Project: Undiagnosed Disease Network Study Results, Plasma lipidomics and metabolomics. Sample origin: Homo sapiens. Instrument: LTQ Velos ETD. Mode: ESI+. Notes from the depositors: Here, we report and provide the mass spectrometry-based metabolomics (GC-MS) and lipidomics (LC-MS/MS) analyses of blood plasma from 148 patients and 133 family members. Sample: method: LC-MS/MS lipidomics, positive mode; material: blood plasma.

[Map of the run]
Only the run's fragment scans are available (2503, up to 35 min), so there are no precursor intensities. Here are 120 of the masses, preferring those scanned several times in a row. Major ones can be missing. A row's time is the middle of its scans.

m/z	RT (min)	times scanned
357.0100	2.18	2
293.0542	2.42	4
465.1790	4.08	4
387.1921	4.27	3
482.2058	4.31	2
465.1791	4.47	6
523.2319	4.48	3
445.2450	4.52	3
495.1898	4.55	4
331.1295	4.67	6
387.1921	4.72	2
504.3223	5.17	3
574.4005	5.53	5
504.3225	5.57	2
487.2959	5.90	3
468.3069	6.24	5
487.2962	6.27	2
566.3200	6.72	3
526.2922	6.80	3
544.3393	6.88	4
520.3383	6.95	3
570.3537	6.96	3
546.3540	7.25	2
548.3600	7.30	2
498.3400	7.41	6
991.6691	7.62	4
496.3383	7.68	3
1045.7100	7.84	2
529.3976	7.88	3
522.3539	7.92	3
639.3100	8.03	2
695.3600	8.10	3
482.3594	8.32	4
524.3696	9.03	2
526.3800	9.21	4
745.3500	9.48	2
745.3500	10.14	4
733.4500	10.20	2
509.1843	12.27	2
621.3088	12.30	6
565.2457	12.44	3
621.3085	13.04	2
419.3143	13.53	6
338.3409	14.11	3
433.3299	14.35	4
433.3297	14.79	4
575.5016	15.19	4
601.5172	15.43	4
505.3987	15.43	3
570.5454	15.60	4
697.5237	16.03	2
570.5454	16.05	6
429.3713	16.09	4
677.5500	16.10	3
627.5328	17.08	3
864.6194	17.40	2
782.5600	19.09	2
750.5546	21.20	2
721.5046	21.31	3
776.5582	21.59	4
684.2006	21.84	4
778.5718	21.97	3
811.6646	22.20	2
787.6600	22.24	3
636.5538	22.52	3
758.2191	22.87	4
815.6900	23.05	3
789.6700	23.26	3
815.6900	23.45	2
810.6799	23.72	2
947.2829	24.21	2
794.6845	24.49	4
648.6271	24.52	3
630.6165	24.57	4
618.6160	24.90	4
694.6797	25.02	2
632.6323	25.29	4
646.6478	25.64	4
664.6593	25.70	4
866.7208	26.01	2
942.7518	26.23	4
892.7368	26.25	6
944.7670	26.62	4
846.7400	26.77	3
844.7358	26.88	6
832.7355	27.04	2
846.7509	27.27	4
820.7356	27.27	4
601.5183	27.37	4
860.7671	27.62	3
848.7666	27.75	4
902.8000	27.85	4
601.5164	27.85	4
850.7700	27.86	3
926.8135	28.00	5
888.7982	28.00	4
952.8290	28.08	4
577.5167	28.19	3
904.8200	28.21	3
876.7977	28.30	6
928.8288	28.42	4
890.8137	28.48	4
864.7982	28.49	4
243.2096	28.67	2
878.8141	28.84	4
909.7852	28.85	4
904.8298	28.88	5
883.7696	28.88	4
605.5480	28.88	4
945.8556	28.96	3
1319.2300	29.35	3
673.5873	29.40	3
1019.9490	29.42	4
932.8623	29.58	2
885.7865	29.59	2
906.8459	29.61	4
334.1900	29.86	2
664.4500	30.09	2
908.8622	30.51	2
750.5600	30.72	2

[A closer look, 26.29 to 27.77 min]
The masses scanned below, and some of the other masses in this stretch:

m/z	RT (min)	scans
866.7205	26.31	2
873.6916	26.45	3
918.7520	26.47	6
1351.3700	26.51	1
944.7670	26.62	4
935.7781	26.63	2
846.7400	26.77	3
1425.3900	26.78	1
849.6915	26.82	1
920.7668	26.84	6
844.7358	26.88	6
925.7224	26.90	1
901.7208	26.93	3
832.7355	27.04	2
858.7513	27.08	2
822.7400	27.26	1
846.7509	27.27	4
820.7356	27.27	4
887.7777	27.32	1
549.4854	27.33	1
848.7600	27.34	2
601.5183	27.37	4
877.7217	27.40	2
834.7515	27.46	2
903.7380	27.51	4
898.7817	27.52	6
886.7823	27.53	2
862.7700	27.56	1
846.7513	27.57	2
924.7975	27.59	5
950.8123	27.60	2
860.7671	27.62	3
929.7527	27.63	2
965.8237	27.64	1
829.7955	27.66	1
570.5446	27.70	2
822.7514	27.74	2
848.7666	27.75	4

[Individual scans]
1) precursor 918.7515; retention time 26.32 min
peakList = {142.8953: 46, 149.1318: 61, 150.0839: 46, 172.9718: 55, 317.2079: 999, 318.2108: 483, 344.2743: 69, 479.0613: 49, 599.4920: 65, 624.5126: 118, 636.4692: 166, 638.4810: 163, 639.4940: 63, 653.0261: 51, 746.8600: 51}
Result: Ion formula probably C59H100NO6+.

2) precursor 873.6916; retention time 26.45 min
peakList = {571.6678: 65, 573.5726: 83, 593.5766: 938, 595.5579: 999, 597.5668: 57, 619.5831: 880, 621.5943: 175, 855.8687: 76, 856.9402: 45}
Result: Composition C55H94NaO6+; not identified further. A better scan would help confirm this.

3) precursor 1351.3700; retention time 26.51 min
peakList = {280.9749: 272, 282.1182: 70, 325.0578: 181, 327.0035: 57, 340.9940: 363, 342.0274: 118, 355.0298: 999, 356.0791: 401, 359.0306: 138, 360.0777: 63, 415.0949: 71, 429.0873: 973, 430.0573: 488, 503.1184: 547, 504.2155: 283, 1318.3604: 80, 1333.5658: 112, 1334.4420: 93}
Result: Likely siloxane background ion. A better scan would help confirm this. Confidence 0.93.

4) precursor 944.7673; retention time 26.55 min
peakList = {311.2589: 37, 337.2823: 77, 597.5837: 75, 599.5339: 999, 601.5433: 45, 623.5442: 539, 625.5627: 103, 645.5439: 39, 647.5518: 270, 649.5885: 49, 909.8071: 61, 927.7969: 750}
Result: Ion formula probably C61H102NO6+.

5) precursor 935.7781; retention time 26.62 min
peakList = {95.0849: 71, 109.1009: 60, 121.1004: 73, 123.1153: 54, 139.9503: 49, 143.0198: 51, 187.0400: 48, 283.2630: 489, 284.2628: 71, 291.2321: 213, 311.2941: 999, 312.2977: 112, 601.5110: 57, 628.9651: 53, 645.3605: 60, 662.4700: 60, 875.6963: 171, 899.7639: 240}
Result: Ion formula probably C59H103N2O6+. This ion alone may not settle the call. Confidence 0.66.
Peak formulas, by exact mass:
- 875.6963: C56H93NO6+•
- 311.2941: C20H39O2+
- 291.2321: C19H31O2+
- 283.2630: C18H35O2+
- 121.1004: C9H13+
- 109.1009: C8H13+
- 95.0849: C7H11+

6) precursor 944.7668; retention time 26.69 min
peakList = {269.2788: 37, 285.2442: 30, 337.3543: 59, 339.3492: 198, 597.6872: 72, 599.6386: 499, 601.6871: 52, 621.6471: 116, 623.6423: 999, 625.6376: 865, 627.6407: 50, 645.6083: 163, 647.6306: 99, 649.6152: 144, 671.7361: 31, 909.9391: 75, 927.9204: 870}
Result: Ion formula probably C61H102NO6+.

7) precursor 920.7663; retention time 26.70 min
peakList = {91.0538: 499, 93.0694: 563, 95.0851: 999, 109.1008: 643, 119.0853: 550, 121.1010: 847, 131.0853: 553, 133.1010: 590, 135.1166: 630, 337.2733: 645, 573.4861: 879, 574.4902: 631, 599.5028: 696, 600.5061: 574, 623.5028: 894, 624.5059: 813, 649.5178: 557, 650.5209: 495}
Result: Lipid: TG 56:8 (C59H98O6, [M+NH4]+). Sum composition; the individual chains are not resolved.
Peak formulas, by exact mass:
- 649.5178: C43H69O4+
- 623.5028: C41H67O4+
- 599.5028: C39H67O4+
- 573.4861: C37H65O4+
- 337.2733: C21H37O3+
- 135.1166: C10H15+
- 133.1010: C10H13+
- 131.0853: C10H11+
- 121.1010: C9H13+
- 119.0853: C9H11+
- 109.1008: C8H13+
- 95.0851: C7H11+
- 93.0694: C7H9+
- 91.0538: C7H7+

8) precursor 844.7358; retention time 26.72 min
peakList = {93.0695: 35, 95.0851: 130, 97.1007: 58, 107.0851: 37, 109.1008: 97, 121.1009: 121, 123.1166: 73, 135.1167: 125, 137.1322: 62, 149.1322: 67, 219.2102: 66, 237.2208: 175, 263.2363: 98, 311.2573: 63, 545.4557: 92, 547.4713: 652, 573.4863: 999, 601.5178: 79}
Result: [M+NH4]+ of TG 50:4, C53H94O6 (rule-based lipid annotation). Sum composition; the individual chains are not resolved.
Peak formulas, by exact mass:
- 601.5178: C39H69O4+
- 573.4863: C37H65O4+
- 547.4713: C35H63O4+
- 545.4557: C35H61O4+
- 311.2573: C19H35O3+
- 263.2363: C18H31O+
- 237.2208: C16H29O+
- 219.2102: C16H27+
- 149.1322: C11H17+
- 137.1322: C10H17+
- 135.1167: C10H15+
- 123.1166: C9H15+
- 121.1009: C9H13+
- 109.1008: C8H13+
- 97.1007: C7H13+
- 95.0851: C7H11+

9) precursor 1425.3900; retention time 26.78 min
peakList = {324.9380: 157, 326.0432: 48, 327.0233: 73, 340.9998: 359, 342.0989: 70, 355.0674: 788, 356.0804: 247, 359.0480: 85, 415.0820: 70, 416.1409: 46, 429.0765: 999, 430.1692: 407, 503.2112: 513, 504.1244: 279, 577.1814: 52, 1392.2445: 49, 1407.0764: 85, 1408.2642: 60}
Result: Likely siloxane background ion. A better scan would help confirm this. Confidence 0.93.

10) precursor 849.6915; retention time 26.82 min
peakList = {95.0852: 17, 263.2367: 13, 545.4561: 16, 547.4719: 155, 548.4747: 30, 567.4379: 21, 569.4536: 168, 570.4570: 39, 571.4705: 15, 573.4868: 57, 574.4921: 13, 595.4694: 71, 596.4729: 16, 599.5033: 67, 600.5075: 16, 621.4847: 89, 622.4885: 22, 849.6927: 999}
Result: Appears at about the same time as scan 8, and the two masses fit one molecule, C53H94O6, as [M+NH4]+ there and [M+Na]+ here. The ion is then C53H94NaO6+.
Peak formulas, by exact mass:
- 849.6927: C53H94NaO6+ precursor
- 621.4847: C39H66NaO4+
- 599.5033: C39H67O4+
- 573.4868: C37H65O4+
- 547.4719: C35H63O4+
- 545.4561: C35H61O4+
- 263.2367: C18H31O+
- 95.0852: C7H11+

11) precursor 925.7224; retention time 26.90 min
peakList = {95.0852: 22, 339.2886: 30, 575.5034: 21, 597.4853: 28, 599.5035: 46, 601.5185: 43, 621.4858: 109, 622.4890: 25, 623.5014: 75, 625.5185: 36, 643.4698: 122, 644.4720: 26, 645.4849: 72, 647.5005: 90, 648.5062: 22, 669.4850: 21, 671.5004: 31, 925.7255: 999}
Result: Comes out with scan 7, and together they fit one molecule, C59H98O6, as [M+NH4]+ there and [M+Na]+ here. So this ion is probably C59H98NaO6+.
Peak formulas, by exact mass:
- 925.7255: C59H98NaO6+ precursor
- 669.4850: C43H66NaO4+
- 625.5185: C41H69O4+
- 601.5185: C39H69O4+
- 599.5035: C39H67O4+
- 575.5034: C37H67O4+
- 339.2886: C21H39O3+
- 95.0852: C7H11+

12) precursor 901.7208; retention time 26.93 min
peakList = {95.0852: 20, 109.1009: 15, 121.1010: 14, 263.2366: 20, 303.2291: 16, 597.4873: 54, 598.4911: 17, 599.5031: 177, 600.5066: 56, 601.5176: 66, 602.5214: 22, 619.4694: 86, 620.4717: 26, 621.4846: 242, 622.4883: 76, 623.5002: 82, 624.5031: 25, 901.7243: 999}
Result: Likely formula C57H98O6 ([M+Na]+, ion C57H98NaO6+). Confidence 0.98.
Peak formulas, by exact mass:
- 901.7243: C57H98NaO6+ precursor
- 599.5031: C39H67O4+
- 597.4873: C39H65O4+
- 303.2291: C18H32NaO2+
- 263.2366: C18H31O+
- 121.1010: C9H13+
- 109.1009: C8H13+
- 95.0852: C7H11+

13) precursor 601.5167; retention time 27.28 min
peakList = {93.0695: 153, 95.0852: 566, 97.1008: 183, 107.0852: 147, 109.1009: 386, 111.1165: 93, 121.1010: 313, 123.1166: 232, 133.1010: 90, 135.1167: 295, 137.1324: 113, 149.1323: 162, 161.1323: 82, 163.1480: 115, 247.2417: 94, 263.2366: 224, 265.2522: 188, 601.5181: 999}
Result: Ion formula probably C39H69O4+. Confidence 0.85.
Peak formulas, by exact mass:
- 601.5181: C39H69O4+ precursor
- 265.2522: C18H33O+
- 263.2366: C18H31O+
- 247.2417: C18H31+
- 163.1480: C12H19+
- 161.1323: C12H17+
- 149.1323: C11H17+
- 137.1324: C10H17+
- 135.1167: C10H15+
- 133.1010: C10H13+
- 123.1166: C9H15+
- 121.1010: C9H13+
- 111.1165: C8H15+
- 109.1009: C8H13+
- 107.0852: C8H11+
- 97.1008: C7H13+
- 95.0852: C7H11+
- 93.0695: C7H9+

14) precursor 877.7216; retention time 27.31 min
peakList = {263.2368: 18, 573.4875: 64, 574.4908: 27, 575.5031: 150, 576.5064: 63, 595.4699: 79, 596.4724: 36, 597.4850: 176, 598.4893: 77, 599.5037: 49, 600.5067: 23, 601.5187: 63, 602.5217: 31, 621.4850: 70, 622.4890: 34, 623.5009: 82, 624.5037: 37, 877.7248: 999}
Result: Likely formula C55H98O6 ([M+Na]+, ion C55H98NaO6+). Confidence 0.96. Class: Glycerolipids.
Peak formulas, by exact mass:
- 877.7248: C55H98NaO6+ precursor
- 621.4850: C39H66NaO4+
- 601.5187: C39H69O4+
- 599.5037: C39H67O4+
- 575.5031: C37H67O4+
- 573.4875: C37H65O4+
- 263.2368: C18H31O+

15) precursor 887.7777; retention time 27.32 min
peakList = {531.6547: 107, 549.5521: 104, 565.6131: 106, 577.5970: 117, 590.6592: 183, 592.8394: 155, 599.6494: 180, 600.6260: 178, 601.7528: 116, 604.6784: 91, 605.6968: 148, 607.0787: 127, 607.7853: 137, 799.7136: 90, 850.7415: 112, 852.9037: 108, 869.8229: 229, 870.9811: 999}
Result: Composition C55H103N2O6+; not identified further. This ion alone may not settle the call.

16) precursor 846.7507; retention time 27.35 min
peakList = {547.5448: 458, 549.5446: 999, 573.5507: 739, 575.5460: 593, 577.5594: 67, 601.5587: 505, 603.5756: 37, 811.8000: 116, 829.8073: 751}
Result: Composition C53H100NO6+; not identified further. A better scan would help confirm this.

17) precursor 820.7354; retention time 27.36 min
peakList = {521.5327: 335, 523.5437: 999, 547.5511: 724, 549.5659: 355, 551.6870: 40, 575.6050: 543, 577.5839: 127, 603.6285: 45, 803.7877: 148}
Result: Ion formula probably C51H98NO6+. A better scan would help confirm this.

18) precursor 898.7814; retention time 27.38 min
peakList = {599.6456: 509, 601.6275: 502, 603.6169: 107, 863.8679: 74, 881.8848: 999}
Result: Composition C57H104NO6+; not identified further. A better scan would help confirm this.

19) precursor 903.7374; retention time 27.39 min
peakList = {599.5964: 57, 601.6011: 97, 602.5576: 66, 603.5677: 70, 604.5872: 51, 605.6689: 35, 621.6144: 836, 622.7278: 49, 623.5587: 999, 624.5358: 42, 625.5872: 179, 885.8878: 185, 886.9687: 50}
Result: Likely formula C57H100O6 ([M+Na]+, ion C57H100NaO6+). A better scan would help confirm this. Confidence 0.92.
Peak formulas, by exact mass:
- 625.5872: C41H78NaO2+
- 621.6144: C41H81O3+
- 599.5964: C38H79O4+

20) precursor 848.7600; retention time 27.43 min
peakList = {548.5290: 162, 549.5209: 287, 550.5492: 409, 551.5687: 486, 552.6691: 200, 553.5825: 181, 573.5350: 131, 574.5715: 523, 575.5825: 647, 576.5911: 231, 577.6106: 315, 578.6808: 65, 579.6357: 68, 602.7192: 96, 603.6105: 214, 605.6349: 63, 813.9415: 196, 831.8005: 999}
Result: Ion formula probably C53H100NO6+. The selected precursor is its M+2 isotope peak.

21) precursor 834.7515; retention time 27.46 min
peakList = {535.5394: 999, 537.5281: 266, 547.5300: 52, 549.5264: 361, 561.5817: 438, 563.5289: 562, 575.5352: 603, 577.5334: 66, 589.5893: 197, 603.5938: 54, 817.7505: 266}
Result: Ion formula probably C52H100NO6+.

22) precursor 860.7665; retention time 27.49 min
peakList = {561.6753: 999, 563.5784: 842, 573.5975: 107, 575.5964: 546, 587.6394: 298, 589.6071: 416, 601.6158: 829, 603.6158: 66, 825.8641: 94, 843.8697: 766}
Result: Ion formula probably C54H102NO6+.

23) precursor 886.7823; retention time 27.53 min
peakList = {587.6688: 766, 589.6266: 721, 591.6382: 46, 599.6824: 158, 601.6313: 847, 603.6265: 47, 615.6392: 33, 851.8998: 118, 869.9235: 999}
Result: Ion formula probably C56H104NO6+.

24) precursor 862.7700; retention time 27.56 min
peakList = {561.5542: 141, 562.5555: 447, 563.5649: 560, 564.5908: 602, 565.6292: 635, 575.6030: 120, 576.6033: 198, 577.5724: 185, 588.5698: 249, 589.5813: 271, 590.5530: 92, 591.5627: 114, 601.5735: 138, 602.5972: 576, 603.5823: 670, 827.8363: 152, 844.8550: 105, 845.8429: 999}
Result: Ion formula probably C54H102NO6+. The selected precursor is its M+2 isotope peak.

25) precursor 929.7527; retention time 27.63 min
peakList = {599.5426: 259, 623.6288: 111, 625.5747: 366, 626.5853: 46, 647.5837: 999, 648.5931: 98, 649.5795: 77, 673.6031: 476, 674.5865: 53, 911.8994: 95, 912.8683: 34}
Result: Composition C59H102NaO6+; not identified further. A better scan would help confirm this.

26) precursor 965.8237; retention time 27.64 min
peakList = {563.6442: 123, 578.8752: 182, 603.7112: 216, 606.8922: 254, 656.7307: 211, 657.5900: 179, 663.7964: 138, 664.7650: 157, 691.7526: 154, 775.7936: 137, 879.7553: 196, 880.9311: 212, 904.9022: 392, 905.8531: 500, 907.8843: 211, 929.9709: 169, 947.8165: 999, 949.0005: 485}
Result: Ion formula probably C61H109N2O6+. This ion alone may not settle the call.

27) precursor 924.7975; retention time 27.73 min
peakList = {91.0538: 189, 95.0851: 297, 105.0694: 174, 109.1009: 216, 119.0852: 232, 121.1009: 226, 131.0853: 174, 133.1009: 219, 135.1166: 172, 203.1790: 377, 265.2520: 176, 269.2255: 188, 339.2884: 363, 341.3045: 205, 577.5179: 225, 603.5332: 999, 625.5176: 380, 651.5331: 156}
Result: Lipid: TG 56:6 (C59H102O6, [M+NH4]+).
Peak formulas, by exact mass:
- 651.5331: C43H71O4+
- 625.5176: C41H69O4+
- 603.5332: C39H71O4+
- 577.5179: C37H69O4+
- 341.3045: C21H41O3+
- 339.2884: C21H39O3+
- 269.2255: C20H29+
- 265.2520: C18H33O+
- 203.1790: C15H23+
- 135.1166: C10H15+
- 133.1009: C10H13+
- 131.0853: C10H11+
- 121.1009: C9H13+
- 119.0852: C9H11+
- 109.1009: C8H13+
- 105.0694: C8H9+
- 95.0851: C7H11+
- 91.0538: C7H7+

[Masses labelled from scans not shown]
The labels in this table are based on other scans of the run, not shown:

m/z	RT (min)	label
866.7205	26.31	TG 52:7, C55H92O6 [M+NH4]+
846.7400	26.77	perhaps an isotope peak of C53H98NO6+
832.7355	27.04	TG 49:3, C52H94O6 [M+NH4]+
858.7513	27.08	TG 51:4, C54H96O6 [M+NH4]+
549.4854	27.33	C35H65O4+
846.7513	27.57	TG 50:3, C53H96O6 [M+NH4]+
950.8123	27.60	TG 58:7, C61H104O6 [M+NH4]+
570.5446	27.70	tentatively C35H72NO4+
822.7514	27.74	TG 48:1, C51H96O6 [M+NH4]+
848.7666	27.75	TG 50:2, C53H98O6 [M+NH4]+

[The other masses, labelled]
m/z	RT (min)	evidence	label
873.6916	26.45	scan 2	probably C55H94NaO6+
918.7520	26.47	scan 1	tentatively C59H100NO6+
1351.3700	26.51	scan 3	probably a siloxane background ion
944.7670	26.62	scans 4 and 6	tentatively C61H102NO6+
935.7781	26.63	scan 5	tentatively C59H103N2O6+
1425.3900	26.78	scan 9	probably a siloxane background ion
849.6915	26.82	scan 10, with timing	probably [M+Na]+ of the molecule that gives 844.7358 (TG 50:4)
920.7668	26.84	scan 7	TG 56:8, C59H98O6 [M+NH4]+
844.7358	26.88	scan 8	TG 50:4, C53H94O6 [M+NH4]+
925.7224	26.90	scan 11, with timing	probably [M+Na]+ of the molecule that gives 920.7668 (TG 56:8)
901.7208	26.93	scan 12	probably C57H98O6 [M+Na]+
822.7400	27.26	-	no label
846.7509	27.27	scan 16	probably C53H100NO6+
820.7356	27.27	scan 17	tentatively C51H98NO6+
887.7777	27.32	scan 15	probably C55H103N2O6+
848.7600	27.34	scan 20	perhaps an isotope peak of C53H100NO6+
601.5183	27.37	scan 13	tentatively C39H69O4+
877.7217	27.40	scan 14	probably C55H98O6 [M+Na]+
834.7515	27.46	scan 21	tentatively C52H100NO6+
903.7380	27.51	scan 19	probably C57H100O6 [M+Na]+
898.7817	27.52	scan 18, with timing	probably [M+NH4]+ of the molecule that gives 903.7380 (C57H100O6)
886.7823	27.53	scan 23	tentatively C56H104NO6+
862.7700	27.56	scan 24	perhaps an isotope peak of C54H102NO6+
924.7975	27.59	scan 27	TG 56:6, C59H102O6 [M+NH4]+
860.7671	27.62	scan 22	tentatively C54H102NO6+
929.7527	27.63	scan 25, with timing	probably [M+Na]+ of the molecule that gives 924.7975 (TG 56:6)
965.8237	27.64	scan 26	tentatively C61H109N2O6+
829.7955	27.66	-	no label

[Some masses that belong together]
- At 26.84 min, 2 masses probably come from one molecule, TG 56:8 (C59H98O6): 920.7668 [M+NH4]+ and 925.7224 [M+Na]+.
- At 26.88 min, 2 masses probably come from one molecule, TG 50:4 (C53H94O6): 844.7358 [M+NH4]+ and 849.6915 [M+Na]+.
- At 27.51 min, 2 masses probably come from one molecule, C57H100O6: 903.7380 [M+Na]+ and 898.7817 [M+NH4]+.
- At 27.59 min, 2 masses probably come from one molecule, TG 56:6 (C59H102O6): 924.7975 [M+NH4]+ and 929.7527 [M+Na]+.